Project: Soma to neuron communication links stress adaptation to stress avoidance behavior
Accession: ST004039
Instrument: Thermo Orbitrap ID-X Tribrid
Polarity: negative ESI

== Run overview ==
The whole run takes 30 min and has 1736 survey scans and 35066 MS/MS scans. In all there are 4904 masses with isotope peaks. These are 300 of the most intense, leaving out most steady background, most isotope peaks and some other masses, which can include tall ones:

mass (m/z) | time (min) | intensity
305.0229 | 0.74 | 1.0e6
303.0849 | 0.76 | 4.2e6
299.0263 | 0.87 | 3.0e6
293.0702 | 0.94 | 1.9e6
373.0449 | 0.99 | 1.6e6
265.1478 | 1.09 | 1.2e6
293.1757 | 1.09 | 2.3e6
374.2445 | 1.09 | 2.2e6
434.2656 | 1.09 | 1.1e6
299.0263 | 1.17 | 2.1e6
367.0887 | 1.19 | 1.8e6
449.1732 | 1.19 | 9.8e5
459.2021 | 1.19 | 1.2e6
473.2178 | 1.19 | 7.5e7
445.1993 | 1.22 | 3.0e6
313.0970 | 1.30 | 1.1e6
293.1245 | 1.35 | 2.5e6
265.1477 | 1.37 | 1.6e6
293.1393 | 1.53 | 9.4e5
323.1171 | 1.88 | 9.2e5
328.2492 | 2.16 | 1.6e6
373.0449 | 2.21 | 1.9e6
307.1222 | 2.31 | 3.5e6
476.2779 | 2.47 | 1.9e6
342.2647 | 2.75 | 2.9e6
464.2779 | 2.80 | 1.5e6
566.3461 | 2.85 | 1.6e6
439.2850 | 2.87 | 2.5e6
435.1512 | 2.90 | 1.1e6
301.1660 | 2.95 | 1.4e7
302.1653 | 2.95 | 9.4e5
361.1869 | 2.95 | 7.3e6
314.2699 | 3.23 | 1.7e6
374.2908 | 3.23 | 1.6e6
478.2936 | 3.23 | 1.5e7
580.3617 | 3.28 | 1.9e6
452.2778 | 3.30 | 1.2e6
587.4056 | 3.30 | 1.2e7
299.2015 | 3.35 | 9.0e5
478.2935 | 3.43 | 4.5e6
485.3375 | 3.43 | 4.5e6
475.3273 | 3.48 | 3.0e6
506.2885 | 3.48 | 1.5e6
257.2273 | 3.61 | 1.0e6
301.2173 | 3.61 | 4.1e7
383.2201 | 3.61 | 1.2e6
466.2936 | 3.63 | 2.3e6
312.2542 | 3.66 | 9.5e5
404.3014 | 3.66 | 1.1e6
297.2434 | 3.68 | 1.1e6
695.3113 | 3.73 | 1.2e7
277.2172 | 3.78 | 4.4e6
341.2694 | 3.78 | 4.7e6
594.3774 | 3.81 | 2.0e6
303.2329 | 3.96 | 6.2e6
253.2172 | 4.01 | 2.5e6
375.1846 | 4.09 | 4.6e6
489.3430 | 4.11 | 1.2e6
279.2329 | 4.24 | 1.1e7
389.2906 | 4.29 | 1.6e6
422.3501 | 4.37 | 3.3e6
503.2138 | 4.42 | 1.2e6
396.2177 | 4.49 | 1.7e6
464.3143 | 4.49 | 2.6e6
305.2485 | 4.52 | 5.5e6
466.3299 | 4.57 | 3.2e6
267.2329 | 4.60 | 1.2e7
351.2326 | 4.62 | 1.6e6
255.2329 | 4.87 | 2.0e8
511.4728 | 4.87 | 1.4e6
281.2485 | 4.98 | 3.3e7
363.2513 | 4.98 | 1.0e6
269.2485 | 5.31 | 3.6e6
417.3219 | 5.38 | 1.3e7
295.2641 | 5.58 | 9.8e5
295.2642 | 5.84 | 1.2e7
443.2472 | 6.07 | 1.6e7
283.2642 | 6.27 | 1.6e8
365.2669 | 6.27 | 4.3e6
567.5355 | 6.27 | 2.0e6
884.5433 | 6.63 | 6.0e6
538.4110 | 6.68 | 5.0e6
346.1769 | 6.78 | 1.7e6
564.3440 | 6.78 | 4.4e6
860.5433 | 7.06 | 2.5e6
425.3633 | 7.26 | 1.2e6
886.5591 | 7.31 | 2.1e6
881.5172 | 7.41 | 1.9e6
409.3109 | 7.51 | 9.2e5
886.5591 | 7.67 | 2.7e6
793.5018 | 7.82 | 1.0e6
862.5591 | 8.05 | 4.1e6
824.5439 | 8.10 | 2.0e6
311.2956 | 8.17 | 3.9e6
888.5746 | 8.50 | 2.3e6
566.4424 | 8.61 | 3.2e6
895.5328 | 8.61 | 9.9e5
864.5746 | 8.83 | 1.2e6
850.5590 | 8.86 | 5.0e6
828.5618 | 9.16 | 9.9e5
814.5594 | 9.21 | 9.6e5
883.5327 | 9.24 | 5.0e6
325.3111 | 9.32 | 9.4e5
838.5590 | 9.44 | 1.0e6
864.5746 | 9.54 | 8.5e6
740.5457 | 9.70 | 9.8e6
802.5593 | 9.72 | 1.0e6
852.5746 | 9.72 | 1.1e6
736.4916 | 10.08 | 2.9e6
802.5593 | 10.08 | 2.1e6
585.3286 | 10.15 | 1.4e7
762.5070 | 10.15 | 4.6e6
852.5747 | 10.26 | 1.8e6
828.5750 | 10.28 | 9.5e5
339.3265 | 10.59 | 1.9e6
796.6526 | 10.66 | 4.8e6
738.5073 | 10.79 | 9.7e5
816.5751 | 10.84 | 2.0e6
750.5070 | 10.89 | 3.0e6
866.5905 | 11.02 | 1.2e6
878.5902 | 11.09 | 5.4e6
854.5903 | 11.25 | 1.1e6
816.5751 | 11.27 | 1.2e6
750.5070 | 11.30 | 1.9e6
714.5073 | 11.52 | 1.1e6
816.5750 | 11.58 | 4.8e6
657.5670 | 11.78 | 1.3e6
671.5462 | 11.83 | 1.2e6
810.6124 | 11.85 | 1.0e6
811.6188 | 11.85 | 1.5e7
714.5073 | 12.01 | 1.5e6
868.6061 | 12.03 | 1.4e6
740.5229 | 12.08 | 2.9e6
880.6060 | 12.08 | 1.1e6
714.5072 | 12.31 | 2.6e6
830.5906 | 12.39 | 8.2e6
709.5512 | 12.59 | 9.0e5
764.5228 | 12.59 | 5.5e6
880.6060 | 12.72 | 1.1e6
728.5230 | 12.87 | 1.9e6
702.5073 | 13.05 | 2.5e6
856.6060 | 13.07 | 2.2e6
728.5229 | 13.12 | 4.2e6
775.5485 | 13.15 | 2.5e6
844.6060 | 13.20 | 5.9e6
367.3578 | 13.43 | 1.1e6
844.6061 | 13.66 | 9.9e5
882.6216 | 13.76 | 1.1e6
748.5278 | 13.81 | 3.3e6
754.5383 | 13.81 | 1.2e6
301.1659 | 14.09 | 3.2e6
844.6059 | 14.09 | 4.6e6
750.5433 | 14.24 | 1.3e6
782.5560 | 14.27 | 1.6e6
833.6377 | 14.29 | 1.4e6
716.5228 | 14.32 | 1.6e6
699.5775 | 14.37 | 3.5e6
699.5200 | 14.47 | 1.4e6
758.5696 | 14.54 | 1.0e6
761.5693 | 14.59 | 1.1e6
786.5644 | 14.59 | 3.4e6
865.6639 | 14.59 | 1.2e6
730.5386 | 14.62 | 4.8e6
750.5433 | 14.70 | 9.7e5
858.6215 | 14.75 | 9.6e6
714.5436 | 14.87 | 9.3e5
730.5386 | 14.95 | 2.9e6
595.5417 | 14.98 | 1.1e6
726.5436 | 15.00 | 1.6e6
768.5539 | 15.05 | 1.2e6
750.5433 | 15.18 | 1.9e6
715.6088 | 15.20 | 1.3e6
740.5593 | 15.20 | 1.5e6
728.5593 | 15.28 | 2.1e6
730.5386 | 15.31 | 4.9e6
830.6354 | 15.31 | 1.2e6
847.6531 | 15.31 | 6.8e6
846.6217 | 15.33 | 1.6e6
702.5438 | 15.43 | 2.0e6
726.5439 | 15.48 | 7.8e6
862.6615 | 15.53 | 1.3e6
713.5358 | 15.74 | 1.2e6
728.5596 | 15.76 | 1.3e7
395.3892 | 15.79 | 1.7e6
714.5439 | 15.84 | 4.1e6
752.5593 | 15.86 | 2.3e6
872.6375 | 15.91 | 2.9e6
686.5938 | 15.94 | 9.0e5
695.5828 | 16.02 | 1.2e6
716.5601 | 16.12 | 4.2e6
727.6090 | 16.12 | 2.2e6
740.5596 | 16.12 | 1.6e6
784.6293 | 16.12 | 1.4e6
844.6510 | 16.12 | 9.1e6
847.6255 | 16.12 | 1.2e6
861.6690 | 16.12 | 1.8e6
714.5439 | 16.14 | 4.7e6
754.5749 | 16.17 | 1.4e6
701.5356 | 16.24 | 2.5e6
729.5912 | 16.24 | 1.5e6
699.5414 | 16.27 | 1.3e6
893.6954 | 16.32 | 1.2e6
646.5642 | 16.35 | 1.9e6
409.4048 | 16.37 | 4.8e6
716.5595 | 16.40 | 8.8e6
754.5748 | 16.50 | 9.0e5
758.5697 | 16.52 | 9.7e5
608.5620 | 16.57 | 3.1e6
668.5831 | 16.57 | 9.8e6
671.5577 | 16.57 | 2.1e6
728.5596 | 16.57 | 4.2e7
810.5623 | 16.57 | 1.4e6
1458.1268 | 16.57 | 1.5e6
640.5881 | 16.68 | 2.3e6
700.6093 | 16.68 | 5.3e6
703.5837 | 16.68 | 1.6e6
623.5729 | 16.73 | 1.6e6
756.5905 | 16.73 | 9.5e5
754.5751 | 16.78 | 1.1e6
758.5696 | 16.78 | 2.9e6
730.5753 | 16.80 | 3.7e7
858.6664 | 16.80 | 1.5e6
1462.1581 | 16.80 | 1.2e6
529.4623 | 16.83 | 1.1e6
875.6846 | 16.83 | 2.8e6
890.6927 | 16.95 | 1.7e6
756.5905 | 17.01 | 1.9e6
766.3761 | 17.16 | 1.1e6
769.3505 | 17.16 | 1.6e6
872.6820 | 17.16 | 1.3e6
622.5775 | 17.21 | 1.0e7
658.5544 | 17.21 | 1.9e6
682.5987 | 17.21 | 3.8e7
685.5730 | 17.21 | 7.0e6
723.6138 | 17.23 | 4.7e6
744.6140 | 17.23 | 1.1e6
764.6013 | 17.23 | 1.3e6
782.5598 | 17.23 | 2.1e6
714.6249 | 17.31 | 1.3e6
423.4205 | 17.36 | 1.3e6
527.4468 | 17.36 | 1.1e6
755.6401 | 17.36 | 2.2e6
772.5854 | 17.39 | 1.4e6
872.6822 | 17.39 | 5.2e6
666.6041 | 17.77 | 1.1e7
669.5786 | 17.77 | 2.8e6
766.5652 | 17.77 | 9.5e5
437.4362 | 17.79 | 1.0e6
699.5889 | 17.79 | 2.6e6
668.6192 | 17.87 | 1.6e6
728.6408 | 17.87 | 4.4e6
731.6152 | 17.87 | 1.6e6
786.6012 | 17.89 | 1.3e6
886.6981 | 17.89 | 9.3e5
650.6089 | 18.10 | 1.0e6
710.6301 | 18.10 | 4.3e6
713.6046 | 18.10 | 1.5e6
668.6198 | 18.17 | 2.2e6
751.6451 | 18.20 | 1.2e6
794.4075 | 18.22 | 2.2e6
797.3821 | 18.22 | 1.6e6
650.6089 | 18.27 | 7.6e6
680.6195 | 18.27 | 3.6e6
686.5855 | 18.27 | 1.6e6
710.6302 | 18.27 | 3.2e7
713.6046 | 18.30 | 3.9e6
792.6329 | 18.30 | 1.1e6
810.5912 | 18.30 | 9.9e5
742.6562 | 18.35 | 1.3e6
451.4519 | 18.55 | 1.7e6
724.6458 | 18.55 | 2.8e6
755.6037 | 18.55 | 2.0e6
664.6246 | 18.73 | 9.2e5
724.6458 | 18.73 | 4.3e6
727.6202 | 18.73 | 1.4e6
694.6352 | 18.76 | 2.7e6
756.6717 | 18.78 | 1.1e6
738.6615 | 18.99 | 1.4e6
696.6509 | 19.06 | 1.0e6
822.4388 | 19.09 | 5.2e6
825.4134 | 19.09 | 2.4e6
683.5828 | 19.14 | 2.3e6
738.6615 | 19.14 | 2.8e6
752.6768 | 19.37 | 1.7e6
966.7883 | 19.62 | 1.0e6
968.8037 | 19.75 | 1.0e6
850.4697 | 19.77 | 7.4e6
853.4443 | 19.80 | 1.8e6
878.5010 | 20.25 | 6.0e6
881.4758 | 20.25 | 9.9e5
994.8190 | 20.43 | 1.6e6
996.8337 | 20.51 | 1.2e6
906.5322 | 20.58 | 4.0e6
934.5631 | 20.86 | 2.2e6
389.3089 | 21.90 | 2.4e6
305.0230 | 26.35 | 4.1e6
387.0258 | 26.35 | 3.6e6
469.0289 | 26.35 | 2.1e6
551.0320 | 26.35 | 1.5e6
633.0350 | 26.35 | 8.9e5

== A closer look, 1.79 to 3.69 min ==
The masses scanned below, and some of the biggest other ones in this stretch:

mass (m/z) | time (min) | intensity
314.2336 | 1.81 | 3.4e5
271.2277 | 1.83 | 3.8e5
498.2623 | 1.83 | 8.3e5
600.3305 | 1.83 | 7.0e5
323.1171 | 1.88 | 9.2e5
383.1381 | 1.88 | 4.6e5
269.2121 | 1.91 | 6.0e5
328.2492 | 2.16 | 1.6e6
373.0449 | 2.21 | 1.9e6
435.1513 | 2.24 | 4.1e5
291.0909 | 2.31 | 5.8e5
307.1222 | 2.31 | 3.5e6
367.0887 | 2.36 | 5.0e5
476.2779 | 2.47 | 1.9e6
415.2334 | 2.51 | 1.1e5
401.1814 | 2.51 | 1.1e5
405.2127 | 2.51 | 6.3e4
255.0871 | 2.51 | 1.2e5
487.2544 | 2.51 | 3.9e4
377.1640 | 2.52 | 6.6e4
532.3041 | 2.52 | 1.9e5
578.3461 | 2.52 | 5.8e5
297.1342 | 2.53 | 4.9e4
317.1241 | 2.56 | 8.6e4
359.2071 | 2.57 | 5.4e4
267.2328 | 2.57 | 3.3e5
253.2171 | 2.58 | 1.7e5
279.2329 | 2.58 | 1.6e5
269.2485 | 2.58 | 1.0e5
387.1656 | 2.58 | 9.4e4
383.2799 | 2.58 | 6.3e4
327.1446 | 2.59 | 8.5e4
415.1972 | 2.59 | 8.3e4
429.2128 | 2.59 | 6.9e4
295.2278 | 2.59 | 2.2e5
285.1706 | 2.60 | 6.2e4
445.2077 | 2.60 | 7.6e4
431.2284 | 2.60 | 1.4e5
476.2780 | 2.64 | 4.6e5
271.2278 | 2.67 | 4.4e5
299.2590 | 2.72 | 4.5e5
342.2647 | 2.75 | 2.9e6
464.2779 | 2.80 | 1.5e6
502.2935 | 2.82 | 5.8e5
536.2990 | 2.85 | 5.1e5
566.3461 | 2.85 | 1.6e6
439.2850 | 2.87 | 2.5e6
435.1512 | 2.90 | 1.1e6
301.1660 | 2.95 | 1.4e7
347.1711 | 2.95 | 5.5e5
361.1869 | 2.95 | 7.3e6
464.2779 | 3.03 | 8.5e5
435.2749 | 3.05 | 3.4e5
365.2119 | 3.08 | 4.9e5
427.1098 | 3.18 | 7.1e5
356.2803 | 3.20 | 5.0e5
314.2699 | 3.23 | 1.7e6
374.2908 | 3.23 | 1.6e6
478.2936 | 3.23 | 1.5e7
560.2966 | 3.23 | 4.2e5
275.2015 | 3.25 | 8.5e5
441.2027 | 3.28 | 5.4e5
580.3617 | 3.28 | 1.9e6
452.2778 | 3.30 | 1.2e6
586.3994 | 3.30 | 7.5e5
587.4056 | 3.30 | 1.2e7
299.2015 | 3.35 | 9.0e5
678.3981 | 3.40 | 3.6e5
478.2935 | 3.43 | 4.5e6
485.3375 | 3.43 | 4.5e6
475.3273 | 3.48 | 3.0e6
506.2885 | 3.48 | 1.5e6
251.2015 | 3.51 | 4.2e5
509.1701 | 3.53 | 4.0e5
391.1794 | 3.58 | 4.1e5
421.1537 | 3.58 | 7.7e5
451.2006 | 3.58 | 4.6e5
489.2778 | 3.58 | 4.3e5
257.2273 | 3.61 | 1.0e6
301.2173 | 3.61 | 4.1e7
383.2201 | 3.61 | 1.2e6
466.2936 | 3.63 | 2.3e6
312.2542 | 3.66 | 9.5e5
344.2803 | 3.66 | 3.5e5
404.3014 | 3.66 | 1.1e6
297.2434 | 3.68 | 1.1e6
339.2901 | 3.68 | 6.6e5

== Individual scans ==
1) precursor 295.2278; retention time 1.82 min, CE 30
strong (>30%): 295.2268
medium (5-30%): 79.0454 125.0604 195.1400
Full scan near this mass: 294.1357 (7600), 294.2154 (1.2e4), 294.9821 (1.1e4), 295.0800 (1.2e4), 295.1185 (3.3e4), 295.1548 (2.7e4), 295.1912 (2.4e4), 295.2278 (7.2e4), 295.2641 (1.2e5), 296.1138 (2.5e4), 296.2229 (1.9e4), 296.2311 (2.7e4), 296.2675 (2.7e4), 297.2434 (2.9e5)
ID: C18H31O3-; most likely C18H32O3 as [M-H]-. No structure assigned. A better scan would help confirm this. The spectrum may be mixed.
Peaks:
295.2268 C18H31O3- precursor
195.1400 C12H19O2- loss of C6H12O
125.0604 C7H9O2- loss of C11H22O

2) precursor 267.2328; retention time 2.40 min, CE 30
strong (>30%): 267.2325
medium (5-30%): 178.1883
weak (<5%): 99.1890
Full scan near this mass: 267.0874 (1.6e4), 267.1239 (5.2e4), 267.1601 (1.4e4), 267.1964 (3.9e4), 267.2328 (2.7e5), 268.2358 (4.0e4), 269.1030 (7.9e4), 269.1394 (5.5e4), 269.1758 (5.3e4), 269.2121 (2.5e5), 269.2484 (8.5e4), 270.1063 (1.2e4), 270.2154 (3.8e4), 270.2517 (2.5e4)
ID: The ion is C17H31O2-. A better scan would help confirm this.

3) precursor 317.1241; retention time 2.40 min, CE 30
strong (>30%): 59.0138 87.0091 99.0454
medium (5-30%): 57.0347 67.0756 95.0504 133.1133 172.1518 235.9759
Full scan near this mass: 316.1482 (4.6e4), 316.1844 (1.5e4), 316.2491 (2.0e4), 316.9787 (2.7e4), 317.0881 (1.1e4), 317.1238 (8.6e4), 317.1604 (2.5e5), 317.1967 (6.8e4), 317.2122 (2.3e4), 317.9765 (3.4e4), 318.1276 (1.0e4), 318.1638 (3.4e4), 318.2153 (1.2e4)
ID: The ion is C14H21O8-. A better scan would help confirm this. The spectrum may be mixed.
Peaks:
99.0454 C5H7O2-
95.0504 C6H7O-
87.0091 C3H3O3-
59.0138 C2H3O2-
57.0347 C3H5O-

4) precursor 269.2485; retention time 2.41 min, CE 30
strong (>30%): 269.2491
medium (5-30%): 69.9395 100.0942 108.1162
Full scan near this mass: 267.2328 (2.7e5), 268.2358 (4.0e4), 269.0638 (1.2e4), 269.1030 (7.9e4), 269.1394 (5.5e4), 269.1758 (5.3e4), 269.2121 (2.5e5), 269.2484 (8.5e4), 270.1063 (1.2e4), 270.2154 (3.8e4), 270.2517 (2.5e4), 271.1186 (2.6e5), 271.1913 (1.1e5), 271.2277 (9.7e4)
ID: The ion is C17H33O2-. A better scan would help confirm this. The spectrum may be mixed.

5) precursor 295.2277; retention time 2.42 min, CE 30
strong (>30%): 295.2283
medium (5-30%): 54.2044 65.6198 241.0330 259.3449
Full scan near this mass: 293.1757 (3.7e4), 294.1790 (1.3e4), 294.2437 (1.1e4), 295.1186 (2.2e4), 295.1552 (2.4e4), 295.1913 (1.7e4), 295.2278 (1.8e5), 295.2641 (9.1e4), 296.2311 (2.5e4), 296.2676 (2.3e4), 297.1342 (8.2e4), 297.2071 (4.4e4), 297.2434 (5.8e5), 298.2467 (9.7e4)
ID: Ion formula probably C18H31O3-. A better scan would help confirm this.

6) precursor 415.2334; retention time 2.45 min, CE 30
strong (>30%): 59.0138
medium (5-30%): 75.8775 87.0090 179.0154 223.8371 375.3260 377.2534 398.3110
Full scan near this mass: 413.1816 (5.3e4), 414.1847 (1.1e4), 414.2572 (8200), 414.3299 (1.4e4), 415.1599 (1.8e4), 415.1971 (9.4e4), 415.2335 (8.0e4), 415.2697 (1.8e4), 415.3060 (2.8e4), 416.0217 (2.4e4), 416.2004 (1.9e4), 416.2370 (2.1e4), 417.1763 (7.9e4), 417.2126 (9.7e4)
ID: Ion formula probably C21H35O8-. The spectrum may be mixed.
Peaks:
87.0090 C3H3O3-
59.0138 C2H3O2-

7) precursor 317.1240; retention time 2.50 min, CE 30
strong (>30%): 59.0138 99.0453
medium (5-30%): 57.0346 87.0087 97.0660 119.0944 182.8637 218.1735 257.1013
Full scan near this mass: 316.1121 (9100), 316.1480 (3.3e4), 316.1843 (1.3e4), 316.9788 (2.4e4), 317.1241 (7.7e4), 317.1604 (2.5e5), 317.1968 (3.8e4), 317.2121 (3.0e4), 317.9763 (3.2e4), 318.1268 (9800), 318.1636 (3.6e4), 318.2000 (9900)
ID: Ion formula probably C14H21O8-. The spectrum may be mixed.
Peaks:
99.0453 C5H7O2-
97.0660 C6H9O-
87.0087 C3H3O3-
59.0138 C2H3O2-
57.0346 C3H5O-

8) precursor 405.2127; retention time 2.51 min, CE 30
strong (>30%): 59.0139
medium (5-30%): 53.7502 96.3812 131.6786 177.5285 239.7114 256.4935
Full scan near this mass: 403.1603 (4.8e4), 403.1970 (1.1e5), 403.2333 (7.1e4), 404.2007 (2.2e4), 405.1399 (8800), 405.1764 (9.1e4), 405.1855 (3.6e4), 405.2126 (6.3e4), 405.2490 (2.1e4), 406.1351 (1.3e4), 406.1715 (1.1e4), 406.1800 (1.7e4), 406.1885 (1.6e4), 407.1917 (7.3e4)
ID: Ion formula probably C19H33O9-. A better scan would help confirm this. The spectrum may be mixed.

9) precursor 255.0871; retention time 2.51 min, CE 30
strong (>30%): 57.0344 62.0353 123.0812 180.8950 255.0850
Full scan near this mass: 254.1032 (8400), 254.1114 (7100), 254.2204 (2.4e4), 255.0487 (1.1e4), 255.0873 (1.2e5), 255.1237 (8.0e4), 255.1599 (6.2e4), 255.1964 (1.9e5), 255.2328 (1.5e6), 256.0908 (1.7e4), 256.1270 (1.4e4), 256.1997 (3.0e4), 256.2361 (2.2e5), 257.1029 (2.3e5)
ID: Ion formula probably C12H15O6-. The spectrum may be mixed.
Ranked candidates for C12H16O6 [M-H]-:
CC(=O)CC1C(OC=O)CC(C(C)=O)C1C(=O)O: 0.18
4,6-diacetylcyclohexane-1,3-dicarboxylic acid, CC(=O)C1CC(C(C)=O)C(C(=O)O)CC1C(=O)O: 0.03
none of these: 0.79
Peaks:
255.0850 C12H15O6- precursor
123.0812 C8H11O- loss of C4H4O5
57.0344 C3H5O- loss of C9H10O5

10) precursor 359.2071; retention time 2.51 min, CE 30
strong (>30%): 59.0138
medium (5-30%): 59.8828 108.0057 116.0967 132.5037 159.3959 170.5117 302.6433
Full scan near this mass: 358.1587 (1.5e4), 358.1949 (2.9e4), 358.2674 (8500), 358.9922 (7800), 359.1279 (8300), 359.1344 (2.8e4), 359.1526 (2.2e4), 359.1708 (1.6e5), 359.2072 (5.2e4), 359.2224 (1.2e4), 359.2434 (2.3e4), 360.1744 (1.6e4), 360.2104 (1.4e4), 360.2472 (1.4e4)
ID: Ion formula probably C18H31O7-. The spectrum may be mixed.
Peaks:
59.0138 C2H3O2-

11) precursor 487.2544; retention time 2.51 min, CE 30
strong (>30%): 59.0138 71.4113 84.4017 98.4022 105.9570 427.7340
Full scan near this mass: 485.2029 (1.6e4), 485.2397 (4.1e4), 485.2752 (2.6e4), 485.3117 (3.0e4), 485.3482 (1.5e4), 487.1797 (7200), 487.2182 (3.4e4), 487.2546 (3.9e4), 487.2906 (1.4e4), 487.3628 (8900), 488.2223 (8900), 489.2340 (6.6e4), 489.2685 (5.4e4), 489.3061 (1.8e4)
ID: Ion formula probably C24H39O10-. Some main peaks are unassigned, so the spectrum may be mixed. The spectrum may be mixed.

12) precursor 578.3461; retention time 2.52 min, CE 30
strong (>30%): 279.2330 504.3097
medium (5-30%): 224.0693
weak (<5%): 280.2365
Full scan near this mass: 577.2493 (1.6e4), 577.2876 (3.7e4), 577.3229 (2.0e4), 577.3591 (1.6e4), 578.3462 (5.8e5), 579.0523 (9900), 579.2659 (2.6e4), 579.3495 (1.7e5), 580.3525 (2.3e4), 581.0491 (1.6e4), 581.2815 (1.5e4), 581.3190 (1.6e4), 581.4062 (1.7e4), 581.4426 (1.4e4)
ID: Likely the lipid LPC 18:2 (C26H50NO7P, [M+CH3COO]-).
Peaks:
504.3097 C25H47NO7P- loss of C3H6O2
279.2330 C18H31O2-
224.0693 C7H15NO5P-

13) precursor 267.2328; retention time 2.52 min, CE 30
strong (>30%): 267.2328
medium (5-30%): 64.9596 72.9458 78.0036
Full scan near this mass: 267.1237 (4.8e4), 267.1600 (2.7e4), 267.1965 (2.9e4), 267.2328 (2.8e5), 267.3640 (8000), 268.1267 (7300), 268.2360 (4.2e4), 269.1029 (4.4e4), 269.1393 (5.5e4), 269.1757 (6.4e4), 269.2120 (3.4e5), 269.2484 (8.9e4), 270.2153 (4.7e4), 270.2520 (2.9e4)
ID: Ion formula probably C17H31O2-.

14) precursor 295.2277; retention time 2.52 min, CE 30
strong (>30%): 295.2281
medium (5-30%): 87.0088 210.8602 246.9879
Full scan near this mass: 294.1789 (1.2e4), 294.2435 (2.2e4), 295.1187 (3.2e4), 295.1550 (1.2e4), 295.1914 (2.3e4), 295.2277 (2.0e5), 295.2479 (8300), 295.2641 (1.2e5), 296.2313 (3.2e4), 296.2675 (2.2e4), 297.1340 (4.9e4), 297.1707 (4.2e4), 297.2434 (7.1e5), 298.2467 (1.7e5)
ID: The ion is C18H31O3-. This ion alone may not settle the call.

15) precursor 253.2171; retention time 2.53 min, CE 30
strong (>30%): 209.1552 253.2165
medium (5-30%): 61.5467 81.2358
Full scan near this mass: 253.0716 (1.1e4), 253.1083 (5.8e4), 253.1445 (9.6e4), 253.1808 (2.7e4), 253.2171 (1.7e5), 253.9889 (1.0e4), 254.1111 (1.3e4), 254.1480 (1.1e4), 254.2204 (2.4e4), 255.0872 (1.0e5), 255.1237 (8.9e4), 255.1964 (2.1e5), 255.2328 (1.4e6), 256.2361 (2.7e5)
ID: The ion is C16H29O2-. A better scan would help confirm this. The spectrum may be mixed.
Peaks:
253.2165 C16H29O2- precursor
209.1552 C13H21O2- loss of C3H8

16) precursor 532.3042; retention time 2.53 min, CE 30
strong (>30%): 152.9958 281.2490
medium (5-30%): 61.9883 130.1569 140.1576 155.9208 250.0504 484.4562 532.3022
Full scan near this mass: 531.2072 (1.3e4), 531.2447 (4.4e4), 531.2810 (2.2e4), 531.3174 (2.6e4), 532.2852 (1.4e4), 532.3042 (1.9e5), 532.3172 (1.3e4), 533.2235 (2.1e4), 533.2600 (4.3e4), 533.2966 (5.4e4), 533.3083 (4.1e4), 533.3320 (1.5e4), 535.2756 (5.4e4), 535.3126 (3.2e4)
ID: Ion formula probably C26H47NO8P-. Class: Glycerophospholipids.
Peaks:
532.3022 C26H47NO8P- precursor
281.2490 C18H33O2-
152.9958 C3H6O5P-

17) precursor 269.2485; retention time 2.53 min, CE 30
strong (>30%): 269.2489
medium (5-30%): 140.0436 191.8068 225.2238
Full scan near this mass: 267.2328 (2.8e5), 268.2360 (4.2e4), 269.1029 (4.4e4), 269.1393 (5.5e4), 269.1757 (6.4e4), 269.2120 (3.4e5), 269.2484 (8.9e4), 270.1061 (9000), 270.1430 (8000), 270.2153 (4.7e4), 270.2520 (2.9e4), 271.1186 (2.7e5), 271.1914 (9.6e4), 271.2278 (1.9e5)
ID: Ion formula probably C17H33O2-. The spectrum may be mixed.

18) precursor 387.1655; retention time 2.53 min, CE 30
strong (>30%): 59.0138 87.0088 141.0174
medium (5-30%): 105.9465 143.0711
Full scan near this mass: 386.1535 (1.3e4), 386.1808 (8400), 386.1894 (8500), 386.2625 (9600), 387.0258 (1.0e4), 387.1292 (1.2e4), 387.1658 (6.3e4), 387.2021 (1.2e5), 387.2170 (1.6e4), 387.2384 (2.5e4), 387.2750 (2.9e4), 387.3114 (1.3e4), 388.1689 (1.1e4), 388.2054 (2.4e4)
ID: Ion formula probably C18H27O9-. The spectrum may be mixed.
Peaks:
143.0711 C7H11O3-
87.0088 C3H3O3-
59.0138 C2H3O2-

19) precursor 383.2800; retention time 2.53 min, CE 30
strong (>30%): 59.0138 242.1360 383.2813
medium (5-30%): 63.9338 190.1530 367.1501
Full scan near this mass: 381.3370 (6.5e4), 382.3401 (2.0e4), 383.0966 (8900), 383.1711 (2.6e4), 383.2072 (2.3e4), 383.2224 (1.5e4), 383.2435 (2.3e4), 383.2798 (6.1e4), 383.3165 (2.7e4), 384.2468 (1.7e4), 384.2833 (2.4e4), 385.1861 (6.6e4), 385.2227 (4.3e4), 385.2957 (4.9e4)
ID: Ion formula probably C22H39O5-. The spectrum may be mixed.

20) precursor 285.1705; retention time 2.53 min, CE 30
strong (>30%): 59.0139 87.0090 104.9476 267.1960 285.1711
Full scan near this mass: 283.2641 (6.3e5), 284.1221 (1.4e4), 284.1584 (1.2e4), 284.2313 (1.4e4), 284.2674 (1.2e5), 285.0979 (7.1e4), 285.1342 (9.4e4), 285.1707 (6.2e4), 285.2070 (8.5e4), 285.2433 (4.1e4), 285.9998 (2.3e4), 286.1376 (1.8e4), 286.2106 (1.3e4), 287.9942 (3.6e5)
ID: Ion formula probably C15H25O5-. The spectrum may be mixed.
Peaks:
285.1711 C15H25O5- precursor
87.0090 C3H3O3- loss of C12H22O2
59.0139 C2H3O2-

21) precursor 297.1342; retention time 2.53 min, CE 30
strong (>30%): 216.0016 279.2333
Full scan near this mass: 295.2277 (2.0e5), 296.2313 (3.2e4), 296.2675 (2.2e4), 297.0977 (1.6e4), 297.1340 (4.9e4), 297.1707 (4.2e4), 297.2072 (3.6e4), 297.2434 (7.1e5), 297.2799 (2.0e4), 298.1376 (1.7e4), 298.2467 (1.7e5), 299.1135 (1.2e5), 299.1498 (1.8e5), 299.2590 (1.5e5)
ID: Ion formula probably C15H21O6-. A better scan would help confirm this. The spectrum may be mixed.

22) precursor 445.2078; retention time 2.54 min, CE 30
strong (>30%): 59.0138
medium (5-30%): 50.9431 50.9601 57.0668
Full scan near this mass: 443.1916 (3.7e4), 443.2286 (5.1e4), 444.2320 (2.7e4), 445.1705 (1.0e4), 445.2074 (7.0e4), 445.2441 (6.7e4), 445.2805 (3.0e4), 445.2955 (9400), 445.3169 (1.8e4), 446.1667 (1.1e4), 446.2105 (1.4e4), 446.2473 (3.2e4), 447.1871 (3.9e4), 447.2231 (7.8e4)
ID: Ion formula probably C21H33O10-. A better scan would help confirm this. The spectrum may be mixed.
Peaks:
59.0138 C2H3O2-

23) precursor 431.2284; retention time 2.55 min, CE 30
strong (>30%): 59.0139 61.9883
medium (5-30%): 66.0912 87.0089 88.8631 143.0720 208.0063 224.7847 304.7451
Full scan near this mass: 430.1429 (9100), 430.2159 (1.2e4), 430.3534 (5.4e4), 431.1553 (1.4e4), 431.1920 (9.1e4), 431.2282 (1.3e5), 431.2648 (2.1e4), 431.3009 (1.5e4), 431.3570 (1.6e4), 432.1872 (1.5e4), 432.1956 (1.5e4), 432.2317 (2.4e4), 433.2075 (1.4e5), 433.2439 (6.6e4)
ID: The ion is C21H35O9-. A better scan would help confirm this. The spectrum may be mixed.
Peaks:
143.0720 C7H11O3-
87.0089 C3H3O3-
59.0139 C2H3O2-

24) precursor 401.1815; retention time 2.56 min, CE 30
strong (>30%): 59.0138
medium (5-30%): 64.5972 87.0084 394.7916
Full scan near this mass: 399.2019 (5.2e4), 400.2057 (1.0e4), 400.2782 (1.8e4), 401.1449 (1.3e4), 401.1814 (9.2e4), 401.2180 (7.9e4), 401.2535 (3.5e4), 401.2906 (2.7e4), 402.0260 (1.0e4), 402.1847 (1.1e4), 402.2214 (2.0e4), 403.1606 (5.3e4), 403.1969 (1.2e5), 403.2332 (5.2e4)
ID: Ion formula probably C19H29O9-. A better scan would help confirm this. The spectrum may be mixed.
Peaks:
87.0084 C3H3O3-
59.0138 C2H3O2-

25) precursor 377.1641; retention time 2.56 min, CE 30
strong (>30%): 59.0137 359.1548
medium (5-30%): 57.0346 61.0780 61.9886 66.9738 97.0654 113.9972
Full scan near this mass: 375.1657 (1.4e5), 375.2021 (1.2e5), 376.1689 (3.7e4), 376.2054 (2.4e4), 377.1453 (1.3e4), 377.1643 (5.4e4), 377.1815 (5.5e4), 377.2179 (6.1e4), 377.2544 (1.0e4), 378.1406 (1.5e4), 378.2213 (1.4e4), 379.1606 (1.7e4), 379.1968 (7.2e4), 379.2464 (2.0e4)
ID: Neutral losses: H2O to 359.1548. No formula scored well. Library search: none. The spectrum may be mixed.

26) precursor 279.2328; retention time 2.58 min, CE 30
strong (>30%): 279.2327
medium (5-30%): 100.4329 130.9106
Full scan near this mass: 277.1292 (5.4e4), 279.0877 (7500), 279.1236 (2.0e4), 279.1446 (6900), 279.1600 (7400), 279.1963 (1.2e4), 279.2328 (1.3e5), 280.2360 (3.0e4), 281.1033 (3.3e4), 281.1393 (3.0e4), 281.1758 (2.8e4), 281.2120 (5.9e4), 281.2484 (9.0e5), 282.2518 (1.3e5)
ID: Ion formula probably C18H31O2-. A better scan would help confirm this.

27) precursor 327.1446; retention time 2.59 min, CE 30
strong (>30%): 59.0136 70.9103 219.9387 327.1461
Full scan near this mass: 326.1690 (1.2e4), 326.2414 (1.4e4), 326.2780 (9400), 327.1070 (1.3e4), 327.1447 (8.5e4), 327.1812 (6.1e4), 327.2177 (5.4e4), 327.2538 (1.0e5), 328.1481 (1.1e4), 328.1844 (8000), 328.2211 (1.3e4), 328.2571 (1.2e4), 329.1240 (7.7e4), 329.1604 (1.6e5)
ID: Ion formula probably C16H23O7-. The spectrum may be mixed.
Peaks:
327.1461 C16H23O7- precursor
59.0136 C2H3O2-

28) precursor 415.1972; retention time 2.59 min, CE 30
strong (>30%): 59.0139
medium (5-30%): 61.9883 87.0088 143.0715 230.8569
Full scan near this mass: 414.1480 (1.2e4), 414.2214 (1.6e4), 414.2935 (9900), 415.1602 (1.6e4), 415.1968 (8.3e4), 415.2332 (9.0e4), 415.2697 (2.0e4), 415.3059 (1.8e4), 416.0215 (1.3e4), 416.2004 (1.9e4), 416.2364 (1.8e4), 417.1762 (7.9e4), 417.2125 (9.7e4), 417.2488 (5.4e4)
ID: The ion is C20H31O9-. A better scan would help confirm this. The spectrum may be mixed.
Peaks:
143.0715 C7H11O3-
87.0088 C3H3O3-
59.0139 C2H3O2-

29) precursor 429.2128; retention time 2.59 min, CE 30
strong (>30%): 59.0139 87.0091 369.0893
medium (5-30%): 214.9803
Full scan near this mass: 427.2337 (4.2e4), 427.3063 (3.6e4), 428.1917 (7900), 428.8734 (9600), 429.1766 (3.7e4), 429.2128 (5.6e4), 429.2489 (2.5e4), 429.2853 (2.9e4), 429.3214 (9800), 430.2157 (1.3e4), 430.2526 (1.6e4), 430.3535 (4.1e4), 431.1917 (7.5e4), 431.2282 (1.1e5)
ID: The ion is C21H33O9-. A better scan would help confirm this. The spectrum may be mixed.
Peaks:
87.0091 C3H3O3-
59.0139 C2H3O2-

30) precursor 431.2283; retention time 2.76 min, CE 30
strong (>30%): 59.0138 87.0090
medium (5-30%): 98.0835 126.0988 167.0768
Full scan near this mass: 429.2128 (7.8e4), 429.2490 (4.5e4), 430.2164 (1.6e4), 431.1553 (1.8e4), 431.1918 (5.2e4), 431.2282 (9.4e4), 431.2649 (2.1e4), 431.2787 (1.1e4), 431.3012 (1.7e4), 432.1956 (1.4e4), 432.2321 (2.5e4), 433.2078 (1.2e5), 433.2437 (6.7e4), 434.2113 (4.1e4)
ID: The ion is C21H35O9-. A better scan would help confirm this. The spectrum may be mixed.
Peaks:
87.0090 C3H3O3-
59.0138 C2H3O2-

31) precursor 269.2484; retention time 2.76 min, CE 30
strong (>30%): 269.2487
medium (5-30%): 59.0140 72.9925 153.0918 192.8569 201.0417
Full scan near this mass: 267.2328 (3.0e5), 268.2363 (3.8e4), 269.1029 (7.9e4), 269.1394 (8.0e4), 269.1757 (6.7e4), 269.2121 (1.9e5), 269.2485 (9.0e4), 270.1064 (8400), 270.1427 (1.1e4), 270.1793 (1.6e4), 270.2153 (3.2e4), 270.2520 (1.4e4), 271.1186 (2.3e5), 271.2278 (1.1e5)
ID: Ion formula probably C17H33O2-. The spectrum may be mixed.

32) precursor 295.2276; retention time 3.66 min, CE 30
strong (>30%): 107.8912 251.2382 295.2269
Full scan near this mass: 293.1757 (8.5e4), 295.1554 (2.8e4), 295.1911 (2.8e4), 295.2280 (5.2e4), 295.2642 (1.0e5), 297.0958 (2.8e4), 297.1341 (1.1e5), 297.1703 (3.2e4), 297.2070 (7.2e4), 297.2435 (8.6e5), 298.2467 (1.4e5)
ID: Ion formula probably C18H31O3-. This ion alone may not settle the call. The spectrum may be mixed.
Peaks:
295.2269 C18H31O3- precursor
251.2382 C17H31O- loss of CO2

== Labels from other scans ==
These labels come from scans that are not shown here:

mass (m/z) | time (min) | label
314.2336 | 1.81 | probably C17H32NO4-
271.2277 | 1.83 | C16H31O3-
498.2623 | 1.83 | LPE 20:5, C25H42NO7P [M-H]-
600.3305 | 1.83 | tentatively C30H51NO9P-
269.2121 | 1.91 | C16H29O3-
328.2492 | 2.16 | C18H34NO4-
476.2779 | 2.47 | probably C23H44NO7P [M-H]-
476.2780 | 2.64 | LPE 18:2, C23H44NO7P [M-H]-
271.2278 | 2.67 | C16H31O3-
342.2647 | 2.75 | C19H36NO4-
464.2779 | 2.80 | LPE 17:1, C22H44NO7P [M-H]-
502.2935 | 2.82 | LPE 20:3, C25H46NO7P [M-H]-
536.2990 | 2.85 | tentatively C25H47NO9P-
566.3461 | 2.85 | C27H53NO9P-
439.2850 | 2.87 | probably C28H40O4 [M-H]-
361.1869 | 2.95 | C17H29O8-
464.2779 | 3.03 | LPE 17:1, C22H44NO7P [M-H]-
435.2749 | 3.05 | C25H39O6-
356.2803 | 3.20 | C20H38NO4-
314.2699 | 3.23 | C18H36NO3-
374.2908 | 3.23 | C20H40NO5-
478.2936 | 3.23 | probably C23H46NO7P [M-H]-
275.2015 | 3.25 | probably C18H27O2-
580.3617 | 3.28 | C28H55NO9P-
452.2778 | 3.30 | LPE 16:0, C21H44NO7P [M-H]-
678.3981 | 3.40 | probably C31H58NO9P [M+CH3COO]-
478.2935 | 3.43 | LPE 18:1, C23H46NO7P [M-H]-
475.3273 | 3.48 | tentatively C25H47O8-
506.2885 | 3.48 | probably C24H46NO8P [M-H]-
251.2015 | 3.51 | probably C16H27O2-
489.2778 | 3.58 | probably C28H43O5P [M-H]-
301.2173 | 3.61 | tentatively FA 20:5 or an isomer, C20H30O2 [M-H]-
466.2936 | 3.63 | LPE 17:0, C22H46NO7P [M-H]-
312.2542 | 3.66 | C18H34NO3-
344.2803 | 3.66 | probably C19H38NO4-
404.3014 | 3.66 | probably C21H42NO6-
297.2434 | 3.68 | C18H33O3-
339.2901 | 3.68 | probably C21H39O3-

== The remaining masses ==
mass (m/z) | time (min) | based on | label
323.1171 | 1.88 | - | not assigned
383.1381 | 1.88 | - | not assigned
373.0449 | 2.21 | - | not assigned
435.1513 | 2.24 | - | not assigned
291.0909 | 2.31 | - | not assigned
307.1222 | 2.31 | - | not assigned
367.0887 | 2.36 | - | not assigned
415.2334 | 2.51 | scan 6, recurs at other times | tentatively C21H35O8- (the spectrum may be mixed) (perhaps background, or a peak's tail)
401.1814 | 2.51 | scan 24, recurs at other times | tentatively C19H29O9- (the spectrum may be mixed) (perhaps background, or a peak's tail)
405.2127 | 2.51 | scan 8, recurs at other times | tentatively C19H33O9- (the spectrum may be mixed) (perhaps background, or a peak's tail)
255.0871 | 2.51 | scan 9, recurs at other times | tentatively C12H15O6- (the spectrum may be mixed) (perhaps background, or a peak's tail)
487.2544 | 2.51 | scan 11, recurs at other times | tentatively C24H39O10- (the spectrum may be mixed) (perhaps background, or a peak's tail)
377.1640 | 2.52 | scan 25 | not assigned
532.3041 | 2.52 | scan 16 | tentatively C26H47NO8P-
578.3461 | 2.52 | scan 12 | likely LPC 18:2, C26H50NO7P [M+CH3COO]-
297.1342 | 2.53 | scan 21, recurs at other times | tentatively C15H21O6- (the spectrum may be mixed) (perhaps background, or a peak's tail)
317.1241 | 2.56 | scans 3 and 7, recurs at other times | probably C14H21O8- (the spectrum may be mixed) (perhaps background, or a peak's tail)
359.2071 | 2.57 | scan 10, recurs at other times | tentatively C18H31O7- (the spectrum may be mixed) (perhaps background, or a peak's tail)
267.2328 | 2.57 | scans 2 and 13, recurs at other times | probably C17H31O2- (perhaps background, or a peak's tail)
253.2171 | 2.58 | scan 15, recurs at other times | probably C16H29O2- (the spectrum may be mixed) (perhaps background, or a peak's tail)
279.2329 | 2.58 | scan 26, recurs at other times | tentatively C18H31O2- (perhaps background, or a peak's tail)
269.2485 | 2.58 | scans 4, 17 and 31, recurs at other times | probably C17H33O2- (the spectrum may be mixed) (perhaps background, or a peak's tail)
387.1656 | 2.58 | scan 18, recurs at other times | tentatively C18H27O9- (the spectrum may be mixed) (perhaps background, or a peak's tail)
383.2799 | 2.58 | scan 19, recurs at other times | tentatively C22H39O5- (the spectrum may be mixed) (perhaps background, or a peak's tail)
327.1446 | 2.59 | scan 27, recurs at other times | tentatively C16H23O7- (the spectrum may be mixed) (perhaps background, or a peak's tail)
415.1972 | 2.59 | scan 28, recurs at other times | probably C20H31O9- (the spectrum may be mixed) (perhaps background, or a peak's tail)
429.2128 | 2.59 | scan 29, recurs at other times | probably C21H33O9- (the spectrum may be mixed) (perhaps background, or a peak's tail)
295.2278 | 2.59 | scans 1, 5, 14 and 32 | probably C18H32O3 [M-H]- (the spectrum may be mixed)
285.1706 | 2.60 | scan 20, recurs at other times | tentatively C15H25O5- (the spectrum may be mixed) (perhaps background, or a peak's tail)
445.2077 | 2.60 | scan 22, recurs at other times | tentatively C21H33O10- (the spectrum may be mixed) (perhaps background, or a peak's tail)
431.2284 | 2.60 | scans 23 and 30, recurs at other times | probably C21H35O9- (the spectrum may be mixed) (perhaps background, or a peak's tail)
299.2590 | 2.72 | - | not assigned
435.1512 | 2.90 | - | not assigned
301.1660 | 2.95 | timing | probably [M-H]- of the molecule that gives 361.1869 (C15H26O6)
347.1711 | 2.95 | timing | probably [M+HCOO]- of the molecule that gives 361.1869 (C15H26O6)
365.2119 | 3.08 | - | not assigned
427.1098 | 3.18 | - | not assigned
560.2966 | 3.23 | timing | probably [M-H+CH3COONa]- of the molecule that gives 478.2936 (C23H46NO7P)
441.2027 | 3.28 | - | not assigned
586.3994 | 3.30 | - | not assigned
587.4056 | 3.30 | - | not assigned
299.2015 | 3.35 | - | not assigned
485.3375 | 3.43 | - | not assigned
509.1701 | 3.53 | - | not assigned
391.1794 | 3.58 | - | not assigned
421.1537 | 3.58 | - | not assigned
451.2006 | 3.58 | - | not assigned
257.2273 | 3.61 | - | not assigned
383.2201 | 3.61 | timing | probably [M-H+CH3COONa]- of the molecule that gives 301.2173 (tentatively FA 20:5 or an isomer)

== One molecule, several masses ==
- At 2.95 min, 3 masses probably come from one molecule, C15H26O6: 361.1869 [M+CH3COO]-, 301.1660 [M-H]- and 347.1711 [M+HCOO]-.
- At 3.23 min, 2 masses probably come from one molecule, C23H46NO7P: 478.2936 [M-H]- and 560.2966 [M-H+CH3COONa]-.
- At 3.61 min, 2 masses probably come from one molecule, tentatively FA 20:5 or an isomer (C20H30O2): 301.2173 [M-H]- and 383.2201 [M-H+CH3COONa]-.